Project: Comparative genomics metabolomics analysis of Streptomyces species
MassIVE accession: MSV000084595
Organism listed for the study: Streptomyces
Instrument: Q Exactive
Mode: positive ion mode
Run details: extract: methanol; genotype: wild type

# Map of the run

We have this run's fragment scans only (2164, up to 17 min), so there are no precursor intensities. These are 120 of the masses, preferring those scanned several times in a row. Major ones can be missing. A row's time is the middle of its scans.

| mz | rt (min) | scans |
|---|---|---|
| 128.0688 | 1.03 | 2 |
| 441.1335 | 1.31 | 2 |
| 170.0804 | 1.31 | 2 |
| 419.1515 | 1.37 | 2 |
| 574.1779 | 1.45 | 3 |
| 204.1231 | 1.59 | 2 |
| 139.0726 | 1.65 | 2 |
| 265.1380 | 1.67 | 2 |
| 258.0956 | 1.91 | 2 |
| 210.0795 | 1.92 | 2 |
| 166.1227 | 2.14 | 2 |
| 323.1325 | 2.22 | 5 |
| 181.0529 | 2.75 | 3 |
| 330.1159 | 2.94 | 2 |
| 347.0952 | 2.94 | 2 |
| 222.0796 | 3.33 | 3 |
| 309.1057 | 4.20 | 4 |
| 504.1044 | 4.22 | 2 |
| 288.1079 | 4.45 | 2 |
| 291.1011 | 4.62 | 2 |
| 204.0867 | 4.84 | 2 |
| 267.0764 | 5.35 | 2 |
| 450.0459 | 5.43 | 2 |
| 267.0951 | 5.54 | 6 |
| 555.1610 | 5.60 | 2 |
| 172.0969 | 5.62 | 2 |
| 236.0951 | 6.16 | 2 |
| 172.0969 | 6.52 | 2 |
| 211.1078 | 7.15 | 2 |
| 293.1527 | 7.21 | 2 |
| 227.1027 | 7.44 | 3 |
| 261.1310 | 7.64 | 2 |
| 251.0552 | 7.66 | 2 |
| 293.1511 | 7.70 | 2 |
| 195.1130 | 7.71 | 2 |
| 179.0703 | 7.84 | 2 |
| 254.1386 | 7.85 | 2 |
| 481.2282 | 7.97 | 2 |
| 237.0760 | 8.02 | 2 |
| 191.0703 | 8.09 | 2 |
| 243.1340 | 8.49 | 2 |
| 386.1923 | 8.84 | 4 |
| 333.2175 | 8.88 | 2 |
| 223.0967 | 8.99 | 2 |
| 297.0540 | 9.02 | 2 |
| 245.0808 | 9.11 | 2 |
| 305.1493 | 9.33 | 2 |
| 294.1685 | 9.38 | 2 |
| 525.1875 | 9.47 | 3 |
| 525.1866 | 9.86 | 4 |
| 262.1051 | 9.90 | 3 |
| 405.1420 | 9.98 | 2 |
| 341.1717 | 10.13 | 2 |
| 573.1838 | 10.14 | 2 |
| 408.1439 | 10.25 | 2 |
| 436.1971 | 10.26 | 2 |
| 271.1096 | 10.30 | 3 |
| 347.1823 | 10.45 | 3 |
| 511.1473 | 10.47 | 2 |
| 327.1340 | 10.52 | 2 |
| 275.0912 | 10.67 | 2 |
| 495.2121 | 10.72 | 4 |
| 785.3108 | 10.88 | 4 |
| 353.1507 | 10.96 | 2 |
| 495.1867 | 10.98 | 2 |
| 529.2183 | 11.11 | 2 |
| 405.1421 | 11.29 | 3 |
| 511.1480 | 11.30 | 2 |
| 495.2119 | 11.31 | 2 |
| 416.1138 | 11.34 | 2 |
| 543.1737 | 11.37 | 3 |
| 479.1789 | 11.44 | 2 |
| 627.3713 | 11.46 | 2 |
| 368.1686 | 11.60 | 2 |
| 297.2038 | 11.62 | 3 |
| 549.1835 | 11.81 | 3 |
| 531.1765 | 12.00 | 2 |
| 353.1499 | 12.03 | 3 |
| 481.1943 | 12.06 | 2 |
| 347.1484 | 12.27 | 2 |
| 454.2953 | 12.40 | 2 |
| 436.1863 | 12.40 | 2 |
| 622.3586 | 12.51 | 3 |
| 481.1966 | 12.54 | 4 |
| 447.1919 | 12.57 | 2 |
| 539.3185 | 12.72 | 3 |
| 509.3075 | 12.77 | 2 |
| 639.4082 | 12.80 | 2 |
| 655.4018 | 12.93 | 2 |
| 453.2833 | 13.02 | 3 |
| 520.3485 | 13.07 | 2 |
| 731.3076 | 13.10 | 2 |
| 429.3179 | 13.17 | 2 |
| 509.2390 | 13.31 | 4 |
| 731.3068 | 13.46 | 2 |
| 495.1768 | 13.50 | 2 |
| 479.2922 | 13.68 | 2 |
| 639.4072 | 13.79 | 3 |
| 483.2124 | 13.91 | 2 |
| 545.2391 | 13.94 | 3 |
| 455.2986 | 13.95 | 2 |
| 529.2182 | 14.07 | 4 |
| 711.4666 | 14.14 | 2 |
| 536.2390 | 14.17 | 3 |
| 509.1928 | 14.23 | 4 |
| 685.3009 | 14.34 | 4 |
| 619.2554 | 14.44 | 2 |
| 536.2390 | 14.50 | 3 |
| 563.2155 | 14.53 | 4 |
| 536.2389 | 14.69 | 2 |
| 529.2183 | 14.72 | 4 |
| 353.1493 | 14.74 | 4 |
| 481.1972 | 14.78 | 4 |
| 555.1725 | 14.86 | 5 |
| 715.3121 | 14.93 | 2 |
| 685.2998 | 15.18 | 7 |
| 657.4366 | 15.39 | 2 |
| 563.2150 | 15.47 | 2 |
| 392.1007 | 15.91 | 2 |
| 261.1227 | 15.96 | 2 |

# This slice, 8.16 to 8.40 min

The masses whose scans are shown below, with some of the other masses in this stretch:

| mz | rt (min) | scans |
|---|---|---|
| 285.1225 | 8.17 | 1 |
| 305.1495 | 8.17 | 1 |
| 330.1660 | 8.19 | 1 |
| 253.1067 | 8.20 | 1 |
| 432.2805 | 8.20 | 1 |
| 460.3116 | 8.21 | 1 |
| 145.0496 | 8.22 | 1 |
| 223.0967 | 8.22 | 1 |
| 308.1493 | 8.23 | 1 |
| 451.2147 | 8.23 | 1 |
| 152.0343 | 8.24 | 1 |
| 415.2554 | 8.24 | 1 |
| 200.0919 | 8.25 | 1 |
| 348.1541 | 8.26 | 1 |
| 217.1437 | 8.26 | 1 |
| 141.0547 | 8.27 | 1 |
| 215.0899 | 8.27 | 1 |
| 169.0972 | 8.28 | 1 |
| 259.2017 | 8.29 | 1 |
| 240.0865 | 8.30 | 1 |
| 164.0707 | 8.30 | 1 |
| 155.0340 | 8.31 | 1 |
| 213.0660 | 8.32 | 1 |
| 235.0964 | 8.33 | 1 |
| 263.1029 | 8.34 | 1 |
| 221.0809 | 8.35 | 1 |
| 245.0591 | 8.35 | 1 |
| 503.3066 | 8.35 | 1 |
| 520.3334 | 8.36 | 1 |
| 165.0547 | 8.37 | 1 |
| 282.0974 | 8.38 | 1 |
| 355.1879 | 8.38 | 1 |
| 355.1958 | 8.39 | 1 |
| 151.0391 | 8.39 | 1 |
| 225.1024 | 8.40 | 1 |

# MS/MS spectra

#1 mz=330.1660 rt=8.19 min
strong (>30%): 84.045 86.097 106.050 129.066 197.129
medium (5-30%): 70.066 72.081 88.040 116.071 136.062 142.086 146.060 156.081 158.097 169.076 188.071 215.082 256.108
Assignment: Tentative composition C14H24N3O6+.
Peak assignments: 70.066: C4H8N+ | 72.081: C4H10N+ | 84.045: C4H6NO+ | 86.097: C5H12N+ | 88.040: C3H6NO2+ | 106.050: C3H8NO3+ | 116.071: C5H10NO2+ | 129.066: C5H9N2O2+ | 142.086: C7H12NO2+ | 146.060: C9H8NO+ | 156.081: C11H10N+ | 158.097: C11H12N+ | 169.076: C11H9N2+ | 188.071: C11H10NO2+ | 197.129: C10H17N2O2+ | 215.082: C12H11N2O2+

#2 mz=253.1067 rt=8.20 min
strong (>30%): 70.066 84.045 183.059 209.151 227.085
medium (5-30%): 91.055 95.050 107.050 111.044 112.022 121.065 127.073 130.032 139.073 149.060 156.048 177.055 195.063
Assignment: Neutral losses: C5H8O4 to 121.065, C6H10O4 to 107.050. Small ions: 121.065 C8H9O+, 111.044 C6H7O2+, 107.050 C7H7O+, 95.050 C6H7O+, 91.055 C7H7+, 84.045 C4H6NO+. Formula: undetermined. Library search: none.

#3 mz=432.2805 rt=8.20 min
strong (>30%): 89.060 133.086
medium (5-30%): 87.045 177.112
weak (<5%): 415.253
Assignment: Likely Nonaethylene glycol, OCCOCCOCCOCCOCCOCCOCCOCCOCCO (C18H38O10, [M+NH4]+). Likely class: Organooxygen compounds.
Ranked candidates for C18H38O10 [M+NH4]+: Nonaethylene glycol, OCCOCCOCCOCCOCCOCCOCCOCCOCCO: 0.88 | not listed: 0.12
Peak assignments: 87.045: C4H7O2+ | 89.060: C4H9O2+ | 133.086: C6H13O3+ | 177.112: C8H17O4+

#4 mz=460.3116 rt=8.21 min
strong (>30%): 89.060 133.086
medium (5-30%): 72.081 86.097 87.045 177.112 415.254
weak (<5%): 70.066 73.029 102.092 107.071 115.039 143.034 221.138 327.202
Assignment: [M+NH4]+ of C20H42O10; best candidate, uncertain: PEG-10EO, CCOCCOCCOCCOCCOCCOCCOCCOCCOCCO. Likely class: Organooxygen compounds.
Ranked candidates for C20H42O10 [M+NH4]+: PEG-10EO, CCOCCOCCOCCOCCOCCOCCOCCOCCOCCO: 0.53 | not listed: 0.47
Peak assignments: 87.045: C4H7O2+ | 89.060: C4H9O2+ | 115.039: C5H7O3+ | 133.086: C6H13O3+ | 177.112: C8H17O4+

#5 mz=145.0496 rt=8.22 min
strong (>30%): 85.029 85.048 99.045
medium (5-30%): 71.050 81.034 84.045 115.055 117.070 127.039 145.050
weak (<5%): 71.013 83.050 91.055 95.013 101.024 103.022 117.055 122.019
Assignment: The ion is C6H9O4+.
Peak assignments: 71.050: C4H7O+ (C2H2O3 lost) | 81.034: C5H5O+ (CH2O2 + H2O lost) | 83.050: C5H7O+ (CH2O3 lost) | 85.029: C4H5O2+ (C2H4O2 lost) | 99.045: C5H7O2+ (CH2O2 lost) | 127.039: C6H7O3+ (H2O lost) | 145.050: precursor

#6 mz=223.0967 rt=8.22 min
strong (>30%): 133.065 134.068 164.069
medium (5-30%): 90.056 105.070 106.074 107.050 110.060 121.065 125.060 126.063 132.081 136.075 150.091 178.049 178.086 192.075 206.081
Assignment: Ion C12H15O4+, likely [M+H]+ of C12H14O4; structure open. Much of the strong signal is not assigned to this ion.

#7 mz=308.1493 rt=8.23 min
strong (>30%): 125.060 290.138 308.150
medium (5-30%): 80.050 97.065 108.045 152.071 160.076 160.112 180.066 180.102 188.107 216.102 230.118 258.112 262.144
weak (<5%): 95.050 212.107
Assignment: Ion C16H22NO5+, likely [M+H]+ of C16H21NO5; structure open.
Peak assignments: 80.050: C5H6N+ | 95.050: C6H7O+ | 97.065: C6H9O+ | 108.045: C6H6NO+ | 125.060: C7H9O2+ | 152.071: C8H10NO2+ | 160.076: C10H10NO+ | 160.112: C11H14N+ | 180.066: C9H10NO3+ | 180.102: C10H14NO2+ | 188.107: C12H14NO+ | 212.107: C14H14NO+ | 216.102: C13H14NO2+ (C3H8O3 lost) | 230.118: C14H16NO2+ (C2H6O3 lost) | 258.112: C15H16NO3+ | 262.144: C15H20NO3+ (CH2O2 lost) | 290.138: C16H20NO4+ (H2O lost) | 308.150: precursor

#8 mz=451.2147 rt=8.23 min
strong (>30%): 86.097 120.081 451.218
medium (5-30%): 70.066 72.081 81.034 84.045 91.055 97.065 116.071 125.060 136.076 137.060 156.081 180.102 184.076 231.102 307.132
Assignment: Small ions: 156.081 C11H10N+, 136.076 C8H10NO+, 125.060 C7H9O2+, 120.081 C8H10N+, 116.071 C5H10NO2+, 97.065 C6H9O+, 91.055 C7H7+, 86.097 C5H12N+, 84.045 C4H6NO+, 81.034 C5H5O+, 72.081 C4H10N+. Formula: undetermined. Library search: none.

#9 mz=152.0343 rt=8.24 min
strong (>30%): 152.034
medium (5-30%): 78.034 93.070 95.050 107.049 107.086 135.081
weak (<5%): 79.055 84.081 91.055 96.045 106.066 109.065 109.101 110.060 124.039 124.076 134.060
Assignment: The ion is C7H6NO3+. This scan alone may not settle the call.

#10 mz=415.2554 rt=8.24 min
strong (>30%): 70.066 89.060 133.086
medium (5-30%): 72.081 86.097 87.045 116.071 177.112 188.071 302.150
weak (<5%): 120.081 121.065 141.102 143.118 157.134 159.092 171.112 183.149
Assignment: Elutes with scan 3, and together they fit one molecule, C18H38O10, as [M+NH4]+ there and [M+H]+ here. Going by this scan only: Small ions: 133.086 C6H13O3+, 116.071 C5H10NO2+, 89.060 C4H9O2+, 87.045 C4H7O2+, 86.097 C5H12N+. Formula: undetermined. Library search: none.

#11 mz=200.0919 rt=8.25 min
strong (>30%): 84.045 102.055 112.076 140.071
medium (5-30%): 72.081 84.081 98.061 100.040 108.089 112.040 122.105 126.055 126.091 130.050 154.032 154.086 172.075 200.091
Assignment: The ion is C9H14NO4+.
Peak assignments: 72.081: C4H10N+ | 84.045: C4H6NO+ | 84.081: C5H10N+ | 98.061: C5H8NO+ | 100.040: C4H6NO2+ | 102.055: C4H8NO2+ (C5H6O2 lost) | 112.040: C5H6NO2+ (C4H8O2 lost) | 112.076: C6H10NO+ (C3H4O3 lost) | 126.055: C6H8NO2+ (C3H6O2 lost) | 126.091: C7H12NO+ (C2H2O3 lost) | 130.050: C5H8NO3+ (C4H6O lost) | 140.071: C7H10NO2+ (C2H4O2 lost) | 154.086: C8H12NO2+ (CH2O2 lost) | 200.091: precursor

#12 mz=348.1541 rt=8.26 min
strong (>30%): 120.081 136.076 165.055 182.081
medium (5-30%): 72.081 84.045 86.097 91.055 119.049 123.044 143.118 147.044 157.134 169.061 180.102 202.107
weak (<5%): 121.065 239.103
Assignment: Small ions: 169.061 C7H9N2O3+, 157.134 C8H17N2O+, 143.118 C7H15N2O+, 136.076 C8H10NO+, 123.044 C7H7O2+, 120.081 C8H10N+, 91.055 C7H7+, 86.097 C5H12N+, 84.045 C4H6NO+. Formula: undetermined. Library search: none.

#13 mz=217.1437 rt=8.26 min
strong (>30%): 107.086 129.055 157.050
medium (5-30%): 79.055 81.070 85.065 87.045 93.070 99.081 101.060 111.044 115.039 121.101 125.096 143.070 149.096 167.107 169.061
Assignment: Tentative composition C11H21O4+.
Peak assignments: 79.055: C6H7+ | 81.070: C6H9+ | 85.065: C5H9O+ | 87.045: C4H7O2+ | 93.070: C7H9+ | 99.081: C6H11O+ | 101.060: C5H9O2+ | 107.086: C8H11+ | 111.044: C6H7O2+ | 115.039: C5H7O3+ | 121.101: C9H13+ | 125.096: C8H13O+ (C3H8O3 lost) | 129.055: C6H9O3+ (C5H12O lost) | 143.070: C7H11O3+ (C4H10O lost) | 149.096: C10H13O+ | 167.107: C10H15O2+

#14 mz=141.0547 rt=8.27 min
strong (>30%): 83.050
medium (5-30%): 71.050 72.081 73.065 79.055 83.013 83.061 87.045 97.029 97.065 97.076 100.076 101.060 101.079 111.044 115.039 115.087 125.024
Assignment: The ion is C7H9O3+.
Peak assignments: 71.050: C4H7O+ (C3H2O2 lost) | 79.055: C6H7+ (CH2O3 lost) | 83.013: C4H3O2+ (C3H6O lost) | 83.050: C5H7O+ (C2H2O2 lost) | 87.045: C4H7O2+ (C3H2O lost) | 97.029: C5H5O2+ (C2H4O lost) | 97.065: C6H9O+ (CO2 lost) | 111.044: C6H7O2+ (CH2O lost) | 115.039: C5H7O3+ (C2H2 lost) | 125.024: C6H5O3+ (CH4 lost)

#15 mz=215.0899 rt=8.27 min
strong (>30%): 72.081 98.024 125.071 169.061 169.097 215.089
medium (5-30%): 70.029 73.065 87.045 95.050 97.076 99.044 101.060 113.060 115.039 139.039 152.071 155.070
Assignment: Neutral losses: C2H4O2 to 155.070. Small ions: 169.097 C8H13N2O2+, 169.061 C7H9N2O3+, 155.070 C8H11O3+, 152.071 C8H10NO2+, 139.039 C7H7O3+, 125.071 C6H9N2O+, 115.039 C5H7O3+, 113.060 C6H9O2+, 101.060 C5H9O2+, 99.044 C5H7O2+, 97.076 C5H9N2+, 95.050 C6H7O+, 87.045 C4H7O2+, 73.065 C4H9O+, 72.081 C4H10N+. Formula: undetermined. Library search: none.

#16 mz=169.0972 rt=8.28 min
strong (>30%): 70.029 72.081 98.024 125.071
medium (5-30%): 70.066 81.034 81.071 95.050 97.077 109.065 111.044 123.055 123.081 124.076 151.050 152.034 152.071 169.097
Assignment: The ion is C8H13N2O2+.
Peak assignments: 70.029: C3H4NO+ (C5H9NO lost) | 70.066: C4H8N+ (C4H5NO2 lost) | 72.081: C4H10N+ (C4H3NO2 lost) | 81.034: C5H5O+ (C3H8N2O lost) | 81.071: C6H9+ (C2H4N2O2 lost) | 95.050: C6H7O+ (C2H6N2O lost) | 97.077: C5H9N2+ (C3H4O2 lost) | 98.024: C4H4NO2+ (C4H9N lost) | 109.065: C7H9O+ (CH4N2O lost) | 111.044: C6H7O2+ (C2H6N2 lost) | 123.055: C6H7N2O+ (C2H6O lost) | 124.076: C7H10NO+ (CH3NO lost) | 125.071: C6H9N2O+ (C2H4O lost) | 152.071: C8H10NO2+ (NH3 lost) | 169.097: precursor

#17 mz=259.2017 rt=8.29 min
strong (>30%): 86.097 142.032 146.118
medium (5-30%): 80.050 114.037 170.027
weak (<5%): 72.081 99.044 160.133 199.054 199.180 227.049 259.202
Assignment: Ion C13H27N2O3+, likely [M+H]+ of C13H26N2O3; structure open. Likely class: Carboxylic acids and derivatives.
Peak assignments: 80.050: C5H6N+ | 86.097: C5H12N+ | 146.118: C7H16NO2+ | 259.202: precursor

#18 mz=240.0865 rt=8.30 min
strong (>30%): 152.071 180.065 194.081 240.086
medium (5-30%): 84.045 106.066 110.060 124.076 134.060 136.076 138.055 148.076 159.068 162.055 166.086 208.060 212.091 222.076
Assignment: The ion is C11H14NO5+. Likely class: Carboxylic acids and derivatives.
Peak assignments: 84.045: C4H6NO+ | 106.066: C7H8N+ | 110.060: C6H8NO+ | 124.076: C7H10NO+ | 134.060: C8H8NO+ | 136.076: C8H10NO+ | 138.055: C7H8NO2+ | 148.076: C9H10NO+ (C2H4O4 lost) | 152.071: C8H10NO2+ (C3H4O3 lost) | 162.055: C9H8NO2+ (C2H6O3 lost) | 166.086: C9H12NO2+ (C2H2O3 lost) | 180.065: C9H10NO3+ (C2H4O2 lost) | 194.081: C10H12NO3+ (CH2O2 lost) | 208.060: C10H10NO4+ (CH4O lost) | 212.091: C10H14NO4+ (CO lost) | 222.076: C11H12NO4+ (H2O lost) | 240.086: precursor

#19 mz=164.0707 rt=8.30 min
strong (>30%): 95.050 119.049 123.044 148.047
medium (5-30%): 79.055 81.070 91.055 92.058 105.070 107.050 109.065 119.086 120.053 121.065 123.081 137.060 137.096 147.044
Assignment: The ion is C9H10NO2+.
Peak assignments: 79.055: C6H7+ (C3H3NO2 lost) | 81.070: C6H9+ (C3HNO2 lost) | 91.055: C7H7+ (C2H3NO2 lost) | 95.050: C6H7O+ (C3H3NO lost) | 105.070: C8H9+ (CHNO2 lost) | 107.050: C7H7O+ (C2H3NO lost) | 109.065: C7H9O+ (C2HNO lost) | 119.049: C8H7O+ (CH3NO lost) | 121.065: C8H9O+ (HNCO lost) | 123.044: C7H7O2+ (C2H3N lost) | 137.060: C8H9O2+ (HCN lost) | 147.044: C9H7O2+ (NH3 lost)

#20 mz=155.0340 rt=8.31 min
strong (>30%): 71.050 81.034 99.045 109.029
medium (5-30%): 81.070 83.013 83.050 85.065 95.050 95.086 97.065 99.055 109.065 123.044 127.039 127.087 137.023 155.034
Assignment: Likely patulin, O=C1C=C2C(=CCOC2O)O1 or a close isomer (C7H6O4, [M+H]+).
Ranked candidates for C7H6O4 [M+H]+: patulin, O=C1C=C2C(=CCOC2O)O1: 0.48 | neopatulin, O=C1C=C2COC(O)C=C2O1: 0.06 | not listed: 0.46
Peak assignments: 71.050: C4H7O+ (C3O3 lost) | 81.034: C5H5O+ (C2H2O3 lost) | 83.013: C4H3O2+ (C3H4O2 lost) | 83.050: C5H7O+ (C2O3 lost) | 99.045: C5H7O2+ (C2O2 lost) | 109.029: C6H5O2+ (CH2O2 lost) | 127.039: C6H7O3+ (CO lost) | 137.023: C7H5O3+ (H2O lost) | 155.034: precursor

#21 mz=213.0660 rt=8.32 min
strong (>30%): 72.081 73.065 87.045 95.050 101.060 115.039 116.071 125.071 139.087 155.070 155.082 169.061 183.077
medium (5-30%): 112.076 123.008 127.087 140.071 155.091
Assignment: Small ions: 139.087 C7H11N2O+, 101.060 C5H9O2+, 87.045 C4H7O2+. Formula: undetermined. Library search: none.

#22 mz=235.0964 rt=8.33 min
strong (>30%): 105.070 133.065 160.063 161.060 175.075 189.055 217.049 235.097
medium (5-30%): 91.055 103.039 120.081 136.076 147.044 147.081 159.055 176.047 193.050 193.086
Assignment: Neutral losses: C2H2O to 193.086, C3H6 to 193.050, C2H6O to 189.055, C2H4O2 to 175.075. Small ions: 159.055 C9H7N2O+, 147.081 C10H11O+, 105.070 C8H9+, 103.039 C4H7O3+, 91.055 C7H7+. Formula: undetermined. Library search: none.

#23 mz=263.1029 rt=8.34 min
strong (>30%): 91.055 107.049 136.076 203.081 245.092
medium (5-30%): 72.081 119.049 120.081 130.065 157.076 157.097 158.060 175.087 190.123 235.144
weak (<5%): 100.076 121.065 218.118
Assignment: Ion C13H15N2O4+, likely [M+H]+ of C13H14N2O4; structure open.
Ranked candidates for C13H14N2O4 [M+H]+: O=C(O)CC1NC(=O)C(Cc2ccccc2)NC1=O: 0.20 | not listed: 0.80
Peak assignments: 72.081: C4H10N+ | 91.055: C7H7+ | 107.049: C7H7O+ | 119.049: C8H7O+ | 120.081: C8H10N+ | 130.065: C9H8N+ | 136.076: C8H10NO+ | 157.076: C10H9N2+ | 158.060: C10H8NO+ | 175.087: C10H11N2O+ (C3H4O3 lost) | 203.081: C11H11N2O2+ (C2H4O2 lost) | 245.092: C13H13N2O3+ (H2O lost)

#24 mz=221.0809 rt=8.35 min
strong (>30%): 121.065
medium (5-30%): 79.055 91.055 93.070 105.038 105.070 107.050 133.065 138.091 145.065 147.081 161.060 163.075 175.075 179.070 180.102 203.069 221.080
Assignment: The ion is C12H13O4+.
Peak assignments: 79.055: C6H7+ | 91.055: C7H7+ | 93.070: C7H9+ | 105.070: C8H9+ | 107.050: C7H7O+ | 121.065: C8H9O+ | 133.065: C9H9O+ (C3H4O3 lost) | 145.065: C10H9O+ (C2H4O3 lost) | 147.081: C10H11O+ (C2H2O3 lost) | 161.060: C10H9O2+ (C2H4O2 lost) | 163.075: C10H11O2+ (C2H2O2 lost) | 175.075: C11H11O2+ (CH2O2 lost) | 179.070: C10H11O3+ (C2H2O lost) | 221.080: precursor

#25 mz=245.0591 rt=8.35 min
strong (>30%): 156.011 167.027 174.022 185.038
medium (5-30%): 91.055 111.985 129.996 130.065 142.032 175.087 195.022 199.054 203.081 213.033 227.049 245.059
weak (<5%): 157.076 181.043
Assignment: Ion C9H13N2O4S+, likely [M+H]+ of C9H12N2O4S; structure open. Likely class: Carboxylic acids and derivatives.
Peak assignments: 91.055: C7H7+ | 111.985: C4H2NOS+ | 129.996: C4H4NO2S+ | 130.065: C9H8N+ | 142.032: C6H8NOS+ | 156.011: C6H6NO2S+ (C3H7NO2 lost) | 167.027: C7H7N2OS+ (C2H6O3 lost) | 174.022: C6H8NO3S+ (C3H5NO lost) | 181.043: C8H9N2OS+ (CH2O2 + H2O lost) | 185.038: C7H9N2O2S+ (C2H4O2 lost) | 195.022: C8H7N2O2S+ | 199.054: C8H11N2O2S+ (CH2O2 lost) | 213.033: C8H9N2O3S+ (CH4O lost) | 227.049: C9H11N2O3S+ (H2O lost) | 245.059: precursor

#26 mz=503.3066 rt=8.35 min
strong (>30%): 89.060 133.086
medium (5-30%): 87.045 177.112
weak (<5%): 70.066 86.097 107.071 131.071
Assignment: [M+H]+ of undecaethylene glycol (C22H46O12); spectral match. OCCOCCOCCOCCOCCOCCOCCOCCOCCOCCOCCO. Compound class: Organic oxygen compounds > Organooxygen compounds.
Peak assignments: 87.045: C4H7O2+ | 89.060: C4H9O2+ | 107.071: C4H11O3+ | 131.071: C6H11O3+ | 133.086: C6H13O3+ | 177.112: C8H17O4+

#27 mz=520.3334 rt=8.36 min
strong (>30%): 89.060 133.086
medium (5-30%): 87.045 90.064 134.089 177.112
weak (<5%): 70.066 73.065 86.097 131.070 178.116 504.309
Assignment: Comes out with scan 26, and together they fit one molecule, C22H46O12, as [M+H]+ there and [M+NH4]+ here. C22H46O12, seen as [M+NH4]+. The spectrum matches undecaethylene glycol, OCCOCCOCCOCCOCCOCCOCCOCCOCCOCCOCCO (MSI level 2). No standard was run, so an isomer is possible. Class: Organooxygen compounds.
Peak assignments: 73.065: C4H9O+ | 87.045: C4H7O2+ | 89.060: C4H9O2+ | 131.070: C6H11O3+ | 133.086: C6H13O3+ | 177.112: C8H17O4+

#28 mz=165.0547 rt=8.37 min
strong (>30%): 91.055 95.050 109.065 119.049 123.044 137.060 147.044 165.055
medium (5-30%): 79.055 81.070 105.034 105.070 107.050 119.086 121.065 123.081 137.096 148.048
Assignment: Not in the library, but it fragments like Hydroxyphenyllactic acid (O=C(O)C(O)Cc1ccc(O)cc1) offset by -18.0106 = -H2O. (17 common, 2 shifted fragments) Ion formula C9H9O3+. The formula is firmer than the structure.
Peak assignments: 79.055: C6H7+ (C3H2O3 lost) | 81.070: C6H9+ (C3O3 lost) | 91.055: C7H7+ (C2H2O3 lost) | 95.050: C6H7O+ (C3H2O2 lost) | 105.034: C7H5O+ (C2H4O2 lost) | 107.050: C7H7O+ (C2H2O2 lost) | 109.065: C7H9O+ (C2O2 lost) | 119.049: C8H7O+ (CH2O2 lost) | 123.044: C7H7O2+ (C2H2O lost) | 137.060: C8H9O2+ (CO lost) | 147.044: C9H7O2+ (H2O lost) | 165.055: precursor

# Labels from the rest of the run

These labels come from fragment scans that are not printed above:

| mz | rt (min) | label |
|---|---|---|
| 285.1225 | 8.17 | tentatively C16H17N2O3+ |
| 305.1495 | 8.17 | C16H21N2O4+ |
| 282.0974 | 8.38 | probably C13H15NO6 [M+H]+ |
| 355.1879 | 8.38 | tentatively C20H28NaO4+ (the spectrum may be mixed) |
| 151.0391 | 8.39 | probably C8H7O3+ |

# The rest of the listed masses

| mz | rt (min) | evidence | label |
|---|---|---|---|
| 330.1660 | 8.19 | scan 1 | tentatively C14H24N3O6+ |
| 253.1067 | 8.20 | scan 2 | not assigned |
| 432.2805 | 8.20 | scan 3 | likely Nonaethylene glycol, C18H38O10 [M+NH4]+, usually a lab contaminant |
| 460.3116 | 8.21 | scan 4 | tentatively PEG-10EO, C20H42O10 [M+NH4]+, usually a lab contaminant |
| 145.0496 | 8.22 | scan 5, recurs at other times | C6H9O4+ (perhaps background, or a peak's tail) |
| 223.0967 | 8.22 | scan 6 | probably C12H14O4 [M+H]+ (the spectrum may be mixed) |
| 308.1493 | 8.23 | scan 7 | probably C16H21NO5 [M+H]+ |
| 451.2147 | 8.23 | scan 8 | not assigned |
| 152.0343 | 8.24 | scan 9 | probably C7H6NO3+ |
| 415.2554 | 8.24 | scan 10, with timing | probably [M+H]+ of the molecule that gives 432.2805 (likely Nonaethylene glycol), usually a lab contaminant |
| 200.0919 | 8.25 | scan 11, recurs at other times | C9H14NO4+ (perhaps background, or a peak's tail) |
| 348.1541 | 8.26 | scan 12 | not assigned |
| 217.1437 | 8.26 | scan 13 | tentatively C11H21O4+ |
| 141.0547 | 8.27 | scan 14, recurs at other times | C7H9O3+ (perhaps background, or a peak's tail) |
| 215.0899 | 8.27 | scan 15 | not assigned |
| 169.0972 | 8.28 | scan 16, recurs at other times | C8H13N2O2+ (perhaps background, or a peak's tail) |
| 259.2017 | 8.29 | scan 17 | probably C13H26N2O3 [M+H]+ |
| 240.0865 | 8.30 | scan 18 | C11H14NO5+ |
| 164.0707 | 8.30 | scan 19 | C9H10NO2+ |
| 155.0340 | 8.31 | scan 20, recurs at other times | likely patulin or an isomer, C7H6O4 [M+H]+ (perhaps background, or a peak's tail) |
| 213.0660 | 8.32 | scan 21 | not assigned |
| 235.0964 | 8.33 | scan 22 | not assigned |
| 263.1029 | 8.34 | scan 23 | probably C13H14N2O4 [M+H]+ |
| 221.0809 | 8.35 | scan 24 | C12H13O4+ |
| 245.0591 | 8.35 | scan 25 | probably C9H12N2O4S [M+H]+ |
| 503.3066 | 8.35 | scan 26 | putatively undecaethylene glycol, C22H46O12 [M+H]+, usually a lab contaminant |
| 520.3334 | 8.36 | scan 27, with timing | probably [M+NH4]+ of the molecule that gives 503.3066 (putatively undecaethylene glycol), usually a lab contaminant |
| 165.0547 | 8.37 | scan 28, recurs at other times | C9H9O3+ (perhaps background, or a peak's tail) |
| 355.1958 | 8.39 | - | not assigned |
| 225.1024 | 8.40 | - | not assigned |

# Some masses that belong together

- At 8.20 min, 2 masses probably come from one molecule, likely Nonaethylene glycol (C18H38O10), usually a lab contaminant: 432.2805 [M+NH4]+ and 415.2554 [M+H]+.
- At 8.35 min, 2 masses probably come from one molecule, putatively undecaethylene glycol (C22H46O12), usually a lab contaminant: 503.3066 [M+H]+ and 520.3334 [M+NH4]+.